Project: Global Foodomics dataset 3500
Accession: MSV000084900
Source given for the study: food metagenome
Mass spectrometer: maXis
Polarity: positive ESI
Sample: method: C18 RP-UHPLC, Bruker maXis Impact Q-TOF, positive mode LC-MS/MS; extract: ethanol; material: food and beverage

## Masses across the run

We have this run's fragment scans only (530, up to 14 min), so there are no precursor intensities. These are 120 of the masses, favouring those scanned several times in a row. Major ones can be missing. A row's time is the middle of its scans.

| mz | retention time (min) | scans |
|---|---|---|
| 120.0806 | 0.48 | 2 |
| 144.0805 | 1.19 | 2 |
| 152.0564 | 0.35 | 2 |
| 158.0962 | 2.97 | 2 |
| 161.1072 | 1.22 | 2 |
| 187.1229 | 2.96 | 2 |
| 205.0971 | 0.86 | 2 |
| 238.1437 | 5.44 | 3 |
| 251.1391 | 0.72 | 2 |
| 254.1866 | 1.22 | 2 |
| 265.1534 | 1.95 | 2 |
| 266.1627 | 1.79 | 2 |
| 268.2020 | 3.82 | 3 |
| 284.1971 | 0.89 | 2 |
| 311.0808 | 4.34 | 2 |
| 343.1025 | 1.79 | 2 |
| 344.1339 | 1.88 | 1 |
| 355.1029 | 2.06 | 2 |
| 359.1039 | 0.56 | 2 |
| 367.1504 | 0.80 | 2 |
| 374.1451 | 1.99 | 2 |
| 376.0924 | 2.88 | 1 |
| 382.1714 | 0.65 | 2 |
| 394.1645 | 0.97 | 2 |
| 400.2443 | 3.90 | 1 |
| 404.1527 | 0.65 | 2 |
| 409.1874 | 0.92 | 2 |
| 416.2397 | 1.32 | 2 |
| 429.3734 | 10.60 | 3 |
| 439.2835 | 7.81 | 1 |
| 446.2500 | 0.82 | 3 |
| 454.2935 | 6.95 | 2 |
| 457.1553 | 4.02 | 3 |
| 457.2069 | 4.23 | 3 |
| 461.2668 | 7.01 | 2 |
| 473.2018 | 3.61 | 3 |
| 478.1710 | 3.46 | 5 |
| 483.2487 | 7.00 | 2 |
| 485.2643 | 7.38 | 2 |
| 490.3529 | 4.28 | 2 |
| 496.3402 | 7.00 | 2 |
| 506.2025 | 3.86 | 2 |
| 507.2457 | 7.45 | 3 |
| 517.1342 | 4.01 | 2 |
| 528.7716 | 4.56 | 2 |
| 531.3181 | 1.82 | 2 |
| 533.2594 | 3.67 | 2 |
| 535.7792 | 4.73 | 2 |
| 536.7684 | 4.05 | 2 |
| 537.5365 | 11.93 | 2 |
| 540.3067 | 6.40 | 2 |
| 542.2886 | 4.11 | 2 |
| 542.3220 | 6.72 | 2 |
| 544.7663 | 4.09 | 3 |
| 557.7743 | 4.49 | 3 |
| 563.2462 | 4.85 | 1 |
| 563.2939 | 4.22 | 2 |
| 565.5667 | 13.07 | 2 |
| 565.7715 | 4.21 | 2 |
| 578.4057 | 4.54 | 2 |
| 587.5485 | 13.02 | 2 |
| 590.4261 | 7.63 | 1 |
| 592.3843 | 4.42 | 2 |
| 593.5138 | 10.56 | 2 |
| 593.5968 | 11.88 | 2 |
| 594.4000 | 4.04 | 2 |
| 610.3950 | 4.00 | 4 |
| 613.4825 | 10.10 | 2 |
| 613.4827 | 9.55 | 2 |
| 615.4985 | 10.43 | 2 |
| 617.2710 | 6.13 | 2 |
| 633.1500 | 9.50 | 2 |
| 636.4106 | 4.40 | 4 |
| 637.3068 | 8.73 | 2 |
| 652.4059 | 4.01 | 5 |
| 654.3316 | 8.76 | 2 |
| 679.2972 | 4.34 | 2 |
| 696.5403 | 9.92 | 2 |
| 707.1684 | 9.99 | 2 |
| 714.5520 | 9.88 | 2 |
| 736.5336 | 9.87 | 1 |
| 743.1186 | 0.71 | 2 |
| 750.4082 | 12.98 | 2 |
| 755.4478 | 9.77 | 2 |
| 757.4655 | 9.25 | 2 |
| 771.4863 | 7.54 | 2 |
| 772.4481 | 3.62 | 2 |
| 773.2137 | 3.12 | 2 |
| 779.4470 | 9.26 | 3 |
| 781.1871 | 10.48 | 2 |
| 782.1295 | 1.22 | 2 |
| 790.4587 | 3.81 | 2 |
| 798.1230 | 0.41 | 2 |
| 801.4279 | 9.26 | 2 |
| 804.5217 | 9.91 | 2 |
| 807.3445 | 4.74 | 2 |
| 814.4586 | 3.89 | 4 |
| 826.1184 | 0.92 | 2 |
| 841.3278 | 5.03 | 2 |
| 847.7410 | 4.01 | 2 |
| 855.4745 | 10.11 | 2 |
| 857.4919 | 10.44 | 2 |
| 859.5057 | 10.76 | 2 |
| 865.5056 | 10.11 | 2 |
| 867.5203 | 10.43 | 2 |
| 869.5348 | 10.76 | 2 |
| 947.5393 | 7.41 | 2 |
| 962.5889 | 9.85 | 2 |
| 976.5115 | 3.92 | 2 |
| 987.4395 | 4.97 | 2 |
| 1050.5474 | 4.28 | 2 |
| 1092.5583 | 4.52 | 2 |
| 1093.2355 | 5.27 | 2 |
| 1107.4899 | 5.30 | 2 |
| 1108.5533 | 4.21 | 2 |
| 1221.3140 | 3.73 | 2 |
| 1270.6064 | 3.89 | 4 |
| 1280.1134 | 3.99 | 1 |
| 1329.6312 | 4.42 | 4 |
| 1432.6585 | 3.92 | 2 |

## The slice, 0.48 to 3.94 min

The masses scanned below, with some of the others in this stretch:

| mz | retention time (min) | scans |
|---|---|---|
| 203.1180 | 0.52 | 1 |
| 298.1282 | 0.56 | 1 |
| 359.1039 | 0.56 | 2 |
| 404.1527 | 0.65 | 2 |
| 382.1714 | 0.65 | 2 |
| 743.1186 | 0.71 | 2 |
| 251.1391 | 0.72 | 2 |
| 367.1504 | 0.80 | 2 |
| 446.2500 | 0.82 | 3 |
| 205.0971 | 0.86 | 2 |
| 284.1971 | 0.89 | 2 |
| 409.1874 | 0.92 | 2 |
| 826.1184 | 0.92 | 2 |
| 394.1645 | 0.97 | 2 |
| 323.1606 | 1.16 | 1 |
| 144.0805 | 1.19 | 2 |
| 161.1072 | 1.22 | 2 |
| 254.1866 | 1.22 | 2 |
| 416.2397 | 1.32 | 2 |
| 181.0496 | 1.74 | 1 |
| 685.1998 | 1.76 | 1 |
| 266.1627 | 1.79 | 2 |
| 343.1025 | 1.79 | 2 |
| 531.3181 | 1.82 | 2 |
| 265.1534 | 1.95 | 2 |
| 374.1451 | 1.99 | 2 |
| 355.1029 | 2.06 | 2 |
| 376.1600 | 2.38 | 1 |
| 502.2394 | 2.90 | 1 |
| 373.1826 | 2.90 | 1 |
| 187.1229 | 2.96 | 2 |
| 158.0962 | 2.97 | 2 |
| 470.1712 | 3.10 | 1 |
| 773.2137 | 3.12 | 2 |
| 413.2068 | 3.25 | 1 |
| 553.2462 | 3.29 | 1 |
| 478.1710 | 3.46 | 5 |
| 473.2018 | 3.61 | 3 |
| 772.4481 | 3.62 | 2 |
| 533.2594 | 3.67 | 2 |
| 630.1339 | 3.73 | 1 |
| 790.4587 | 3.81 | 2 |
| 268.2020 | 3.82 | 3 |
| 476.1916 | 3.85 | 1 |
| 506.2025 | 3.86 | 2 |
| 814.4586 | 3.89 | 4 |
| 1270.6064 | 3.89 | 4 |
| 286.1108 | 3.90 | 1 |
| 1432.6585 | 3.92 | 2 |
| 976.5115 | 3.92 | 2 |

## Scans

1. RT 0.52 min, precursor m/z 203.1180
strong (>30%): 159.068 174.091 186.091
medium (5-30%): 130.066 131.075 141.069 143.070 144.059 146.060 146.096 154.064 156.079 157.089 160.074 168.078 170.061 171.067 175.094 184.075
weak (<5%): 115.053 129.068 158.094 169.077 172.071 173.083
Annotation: C12H15N2O+; most likely C12H14N2O as [M+H]+. No structure assigned.
Candidates for C12H14N2O [M+H]+, with the chance of each:
1-methyl-2,3,4,9-tetrahydro-1H-pyrido[3,4-b]indol-6-ol, CC1NCCc2c1[nH]c1ccc(O)cc21 0.24
Tetrahydroharmol, CC1NCCc2c1[nH]c1cc(O)ccc21 0.13
1,2,3,4,5,6-hexahydroazepino[4,5-b]indol-10-ol, Oc1cccc2[nH]c3c(c12)CCNCC3 0.03
none of these 0.60
Assigned peaks:
115.053 = C9H7+ loss of C3H8N2O
130.066 = C9H8N+ loss of C3H7NO
146.060 = C9H8NO+ loss of C3H7N
146.096 = C10H12N+ loss of C2H3NO
159.068 = C10H9NO+•
169.077 = C11H9N2+
171.067 = C11H9NO+•
174.091 = C11H12NO+ loss of CH3N
186.091 = C12H12NO+ loss of NH3

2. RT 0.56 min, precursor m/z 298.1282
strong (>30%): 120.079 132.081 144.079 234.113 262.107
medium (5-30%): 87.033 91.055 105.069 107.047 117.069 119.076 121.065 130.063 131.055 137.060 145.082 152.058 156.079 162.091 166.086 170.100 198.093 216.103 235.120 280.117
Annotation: Best ion formula, uncertain: C14H20NO6+. This ion alone may not settle the call.
Assigned peaks:
91.055 = C7H7+
105.069 = C8H9+ loss of C6H11NO6
117.069 = C9H9+ loss of C5H11NO6
121.065 = C8H9O+ loss of C6H11NO5
132.081 = C9H10N+ loss of C5H10O6
137.060 = C8H9O2+ loss of C6H11NO4
162.091 = C10H12NO+ loss of C4H8O5
166.086 = C9H12NO2+ loss of C5H8O4
234.113 = C13H16NO3+ loss of CH2O2 + H2O
262.107 = C14H16NO4+ loss of 2 H2O
280.117 = C14H18NO5+ loss of H2O

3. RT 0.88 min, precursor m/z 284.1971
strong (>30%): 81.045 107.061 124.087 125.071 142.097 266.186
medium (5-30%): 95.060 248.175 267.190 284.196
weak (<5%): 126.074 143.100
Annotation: Composition C14H26N3O3+; not identified further.
Assigned peaks:
81.045 = C4H5N2+
95.060 = C5H7N2+ loss of C9H19NO3
107.061 = C6H7N2+ loss of C8H19NO3
124.087 = C6H10N3+ loss of C8H16O3
125.071 = C6H9N2O+ loss of C8H17NO2
142.097 = C6H12N3O+ loss of C8H14O2
248.175 = C14H22N3O+ loss of 2 H2O
266.186 = C14H24N3O2+ loss of H2O
284.196 = C14H26N3O3+ precursor

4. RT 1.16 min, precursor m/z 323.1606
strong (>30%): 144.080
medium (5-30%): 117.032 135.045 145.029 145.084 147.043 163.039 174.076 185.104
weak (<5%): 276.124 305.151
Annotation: C16H23N2O5+; most likely C16H22N2O5 as [M+H]+. No structure assigned.
Candidates for C16H22N2O5 [M+H]+, with the chance of each:
OCC1OC(O)C(NCCc2c[nH]c3ccccc23)C(O)C1O (in silico) 0.09
O=CC(NCCc1c[nH]c2ccccc12)C(O)C(O)C(O)CO (in silico) 0.03
OCC1OC(NCCc2c[nH]c3ccccc23)C(O)C(O)C1O (in silico) 0.03
none of these 0.85
Assigned peaks:
135.045 = C8H7O2+ loss of C8H16N2O3
144.080 = C10H10N+ loss of C6H13NO5
163.039 = C9H7O3+ loss of C7H16N2O2
174.076 = C7H12NO4+ loss of C9H11NO

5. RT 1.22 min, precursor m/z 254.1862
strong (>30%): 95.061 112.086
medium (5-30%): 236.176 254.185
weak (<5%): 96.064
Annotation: C13H24N3O2+; most likely C13H23N3O2 as [M+H]+. No structure assigned.
Candidates for C13H23N3O2 [M+H]+, with the chance of each:
CCCCCC(O)CC(=O)NCCc1cnc[nH]1 (in silico) 0.13
none of these 0.87
Assigned peaks:
95.061 = C5H7N2+ loss of C8H17NO2
112.086 = C5H10N3+ loss of C8H14O2
236.176 = C13H22N3O+ loss of H2O
254.185 = C13H24N3O2+ precursor

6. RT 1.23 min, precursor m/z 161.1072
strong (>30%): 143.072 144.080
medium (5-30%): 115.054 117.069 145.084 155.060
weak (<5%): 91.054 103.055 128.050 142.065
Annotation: Composition C10H13N2+; not identified further. Class: Indoles and derivatives.
Assigned peaks:
91.054 = C7H7+ loss of C3H6N2
115.054 = C9H7+ loss of CH6N2
117.069 = C9H9+ loss of CH4N2
143.072 = C10H9N+•
144.080 = C10H10N+ loss of NH3

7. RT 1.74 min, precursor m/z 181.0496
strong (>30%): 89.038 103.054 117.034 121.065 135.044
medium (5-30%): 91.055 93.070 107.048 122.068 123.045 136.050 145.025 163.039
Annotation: Composition C9H9O4+; not identified further.
Assigned peaks:
89.038 = C7H5+ loss of C2H4O4
93.070 = C7H9+ loss of C2O4
103.054 = C8H7+ loss of CH2O4
107.048 = C7H7O+ loss of C2H2O3
117.034 = C8H5O+ loss of CH2O2 + H2O
123.045 = C7H7O2+ loss of C2H2O2
135.044 = C8H7O2+ loss of CH2O2
163.039 = C9H7O3+ loss of H2O

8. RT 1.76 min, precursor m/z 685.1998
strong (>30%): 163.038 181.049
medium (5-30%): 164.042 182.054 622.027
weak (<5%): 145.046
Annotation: Composition C30H37O18+; not identified further.
Assigned peaks:
163.038 = C9H7O3+
181.049 = C9H9O4+

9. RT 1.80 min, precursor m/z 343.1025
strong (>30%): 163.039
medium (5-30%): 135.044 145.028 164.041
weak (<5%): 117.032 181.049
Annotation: Tentatively Caffeic acid hexoside, O=C(C=Cc1ccc(O)c(O)c1)OC1OC(CO)C(O)C(O)C1O or a related isomer (C15H18O9, [M+H]+). Class: Cinnamic acids and derivatives.
Assigned peaks:
135.044 = C8H7O2+
145.028 = C9H5O2+ loss of C6H14O7
163.039 = C9H7O3+ loss of C6H12O6
181.049 = C9H9O4+ loss of C6H10O5

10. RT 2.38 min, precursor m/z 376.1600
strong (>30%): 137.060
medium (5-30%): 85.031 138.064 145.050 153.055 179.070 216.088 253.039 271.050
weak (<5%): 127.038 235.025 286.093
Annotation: C16H26NO9+; most likely C16H22O9 as [M+NH4]+. No structure assigned.
Assigned peaks:
127.038 = C6H7O3+
137.060 = C8H9O2+
145.050 = C6H9O4+
153.055 = C8H9O3+
179.070 = C10H11O3+ loss of C6H15NO6
286.093 = C12H16NO7+ loss of C4H10O2

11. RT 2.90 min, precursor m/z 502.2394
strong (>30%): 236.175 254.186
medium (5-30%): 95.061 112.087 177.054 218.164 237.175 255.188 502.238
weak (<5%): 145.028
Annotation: Best ion formula, uncertain: C22H36N3O10+.
Assigned peaks:
95.061 = C5H7N2+
112.087 = C5H10N3+
145.028 = C9H5O2+
177.054 = C10H9O3+
218.164 = C13H20N3+
236.175 = C13H22N3O+
254.186 = C13H24N3O2+
502.238 = C22H36N3O10+ precursor

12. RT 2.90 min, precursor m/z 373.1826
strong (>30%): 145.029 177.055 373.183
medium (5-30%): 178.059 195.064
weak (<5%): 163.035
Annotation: Best ion formula, uncertain: C16H30NaO8+. This scan alone may not settle the call.
Assigned peaks:
145.029 = C9H5O2+
177.055 = C10H9O3+
195.064 = C10H11O4+
373.183 = C16H30NaO8+ precursor

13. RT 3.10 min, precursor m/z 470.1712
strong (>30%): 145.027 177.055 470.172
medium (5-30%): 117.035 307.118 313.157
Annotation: C27H24N3O5+; most likely C27H23N3O5 as [M+H]+. No structure assigned.

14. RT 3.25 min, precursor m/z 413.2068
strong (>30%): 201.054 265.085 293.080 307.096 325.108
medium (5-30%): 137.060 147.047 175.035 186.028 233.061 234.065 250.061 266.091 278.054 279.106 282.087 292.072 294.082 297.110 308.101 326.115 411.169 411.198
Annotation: C23H29N2O5+; most likely C23H28N2O5 as [M+H]+. No structure assigned.

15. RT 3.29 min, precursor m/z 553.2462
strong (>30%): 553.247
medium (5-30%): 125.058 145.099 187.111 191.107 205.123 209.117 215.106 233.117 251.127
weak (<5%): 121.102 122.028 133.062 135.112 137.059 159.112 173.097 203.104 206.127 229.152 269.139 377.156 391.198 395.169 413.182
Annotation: Low-mass fragments fit 135.112 C5H15N2O2+, 121.102 C9H13+. No formula scored well. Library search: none.

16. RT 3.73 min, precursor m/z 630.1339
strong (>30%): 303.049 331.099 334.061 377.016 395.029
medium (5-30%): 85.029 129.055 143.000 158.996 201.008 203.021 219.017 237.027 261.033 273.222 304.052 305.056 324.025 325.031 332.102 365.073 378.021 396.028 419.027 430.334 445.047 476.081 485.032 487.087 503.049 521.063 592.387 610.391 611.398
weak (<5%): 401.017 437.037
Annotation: Low-mass fragments fit 129.055 C6H9O3+, 85.029 C4H5O2+. Formula candidates: C22H34NO16P2+, score 0.12. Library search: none.

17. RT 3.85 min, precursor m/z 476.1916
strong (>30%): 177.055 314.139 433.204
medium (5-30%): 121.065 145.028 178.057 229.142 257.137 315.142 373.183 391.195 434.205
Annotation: Best ion formula, uncertain: C24H30NO9+. This scan alone may not settle the call.
Assigned peaks:
121.065 = C8H9O+
145.028 = C9H5O2+
177.055 = C10H9O3+
257.137 = C13H21O5+
314.139 = C18H20NO4+ loss of C6H10O5

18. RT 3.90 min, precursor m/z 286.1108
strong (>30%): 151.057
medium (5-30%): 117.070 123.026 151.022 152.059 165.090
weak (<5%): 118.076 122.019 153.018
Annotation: Low-mass fragments fit 117.070 C9H9+. Formula candidates: C13H20NO4S+, score 0.38. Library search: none.

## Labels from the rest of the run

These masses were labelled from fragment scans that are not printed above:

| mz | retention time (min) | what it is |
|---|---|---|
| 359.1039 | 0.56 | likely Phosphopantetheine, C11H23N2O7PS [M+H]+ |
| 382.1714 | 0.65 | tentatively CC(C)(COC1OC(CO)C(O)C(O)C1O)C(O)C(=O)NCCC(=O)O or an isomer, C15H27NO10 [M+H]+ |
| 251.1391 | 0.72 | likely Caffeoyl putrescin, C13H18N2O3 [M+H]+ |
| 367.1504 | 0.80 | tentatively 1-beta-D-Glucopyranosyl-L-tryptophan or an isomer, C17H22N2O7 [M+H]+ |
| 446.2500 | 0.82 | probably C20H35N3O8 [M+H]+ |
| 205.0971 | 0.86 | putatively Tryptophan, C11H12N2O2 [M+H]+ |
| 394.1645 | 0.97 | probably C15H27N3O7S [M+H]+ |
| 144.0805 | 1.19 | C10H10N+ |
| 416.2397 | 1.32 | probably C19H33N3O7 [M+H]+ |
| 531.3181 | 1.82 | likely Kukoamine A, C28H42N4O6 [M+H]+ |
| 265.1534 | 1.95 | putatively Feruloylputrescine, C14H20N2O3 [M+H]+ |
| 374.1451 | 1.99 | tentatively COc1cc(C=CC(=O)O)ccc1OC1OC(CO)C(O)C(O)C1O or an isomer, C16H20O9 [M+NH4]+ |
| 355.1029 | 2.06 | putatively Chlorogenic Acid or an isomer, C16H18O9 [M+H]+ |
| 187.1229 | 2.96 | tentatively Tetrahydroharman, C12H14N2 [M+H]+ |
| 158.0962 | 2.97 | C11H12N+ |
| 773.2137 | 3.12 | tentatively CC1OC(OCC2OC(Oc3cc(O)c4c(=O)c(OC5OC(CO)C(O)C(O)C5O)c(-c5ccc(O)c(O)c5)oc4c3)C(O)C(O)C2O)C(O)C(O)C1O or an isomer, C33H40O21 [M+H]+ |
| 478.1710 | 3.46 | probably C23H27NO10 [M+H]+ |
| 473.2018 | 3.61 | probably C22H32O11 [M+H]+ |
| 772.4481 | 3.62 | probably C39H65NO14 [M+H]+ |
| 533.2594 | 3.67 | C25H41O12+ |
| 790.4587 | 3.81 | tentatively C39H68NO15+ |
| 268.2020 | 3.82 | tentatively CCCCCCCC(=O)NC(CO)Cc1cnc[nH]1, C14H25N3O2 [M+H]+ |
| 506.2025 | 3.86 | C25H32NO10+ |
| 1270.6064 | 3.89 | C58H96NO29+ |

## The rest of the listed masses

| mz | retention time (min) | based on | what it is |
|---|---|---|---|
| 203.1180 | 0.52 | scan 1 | probably C12H14N2O [M+H]+ |
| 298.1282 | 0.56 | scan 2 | tentatively C14H20NO6+ |
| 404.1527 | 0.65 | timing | probably [M+Na]+ of the molecule that gives 382.1714 (C15H27NO10) |
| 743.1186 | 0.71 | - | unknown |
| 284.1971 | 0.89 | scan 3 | C14H26N3O3+ |
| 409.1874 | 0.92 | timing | probably [2M+H]+ of the molecule that gives 205.0971 (putatively Tryptophan) |
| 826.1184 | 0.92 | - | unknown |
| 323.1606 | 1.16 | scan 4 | probably C16H22N2O5 [M+H]+ |
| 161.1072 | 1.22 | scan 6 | C10H13N2+ |
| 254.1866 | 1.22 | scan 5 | probably C13H23N3O2 [M+H]+ |
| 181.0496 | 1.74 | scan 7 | C9H9O4+ |
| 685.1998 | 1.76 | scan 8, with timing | probably [2M+H]+ of the molecule that gives 343.1025 (tentatively Caffeic acid hexoside or an isomer) |
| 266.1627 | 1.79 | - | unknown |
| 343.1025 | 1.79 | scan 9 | tentatively Caffeic acid hexoside or an isomer, C15H18O9 [M+H]+ |
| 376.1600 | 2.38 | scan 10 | probably C16H22O9 [M+NH4]+ |
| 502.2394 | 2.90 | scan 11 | tentatively C22H36N3O10+ |
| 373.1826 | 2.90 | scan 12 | tentatively C16H30NaO8+ |
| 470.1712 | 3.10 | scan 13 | probably C27H23N3O5 [M+H]+ |
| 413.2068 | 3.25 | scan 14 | probably C23H28N2O5 [M+H]+ |
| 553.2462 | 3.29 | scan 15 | unknown |
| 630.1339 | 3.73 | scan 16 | unknown |
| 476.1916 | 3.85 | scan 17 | tentatively C24H30NO9+ |
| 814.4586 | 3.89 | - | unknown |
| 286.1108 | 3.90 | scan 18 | unknown |
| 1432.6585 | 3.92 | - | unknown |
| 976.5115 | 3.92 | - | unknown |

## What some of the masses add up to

- At 0.65 min, 2 masses probably come from one molecule, tentatively CC(C)(COC1OC(CO)C(O)C(O)C1O)C(O)C(=O)NCCC(=O)O or an isomer (C15H27NO10): 382.1714 [M+H]+ and 404.1527 [M+Na]+.
- At 0.86 min, 2 masses probably come from one molecule, putatively Tryptophan (C11H12N2O2): 205.0971 [M+H]+ and 409.1874 [2M+H]+.
- At 1.79 min, 2 masses probably come from one molecule, tentatively Caffeic acid hexoside or an isomer (C15H18O9): 343.1025 [M+H]+ and 685.1998 [2M+H]+.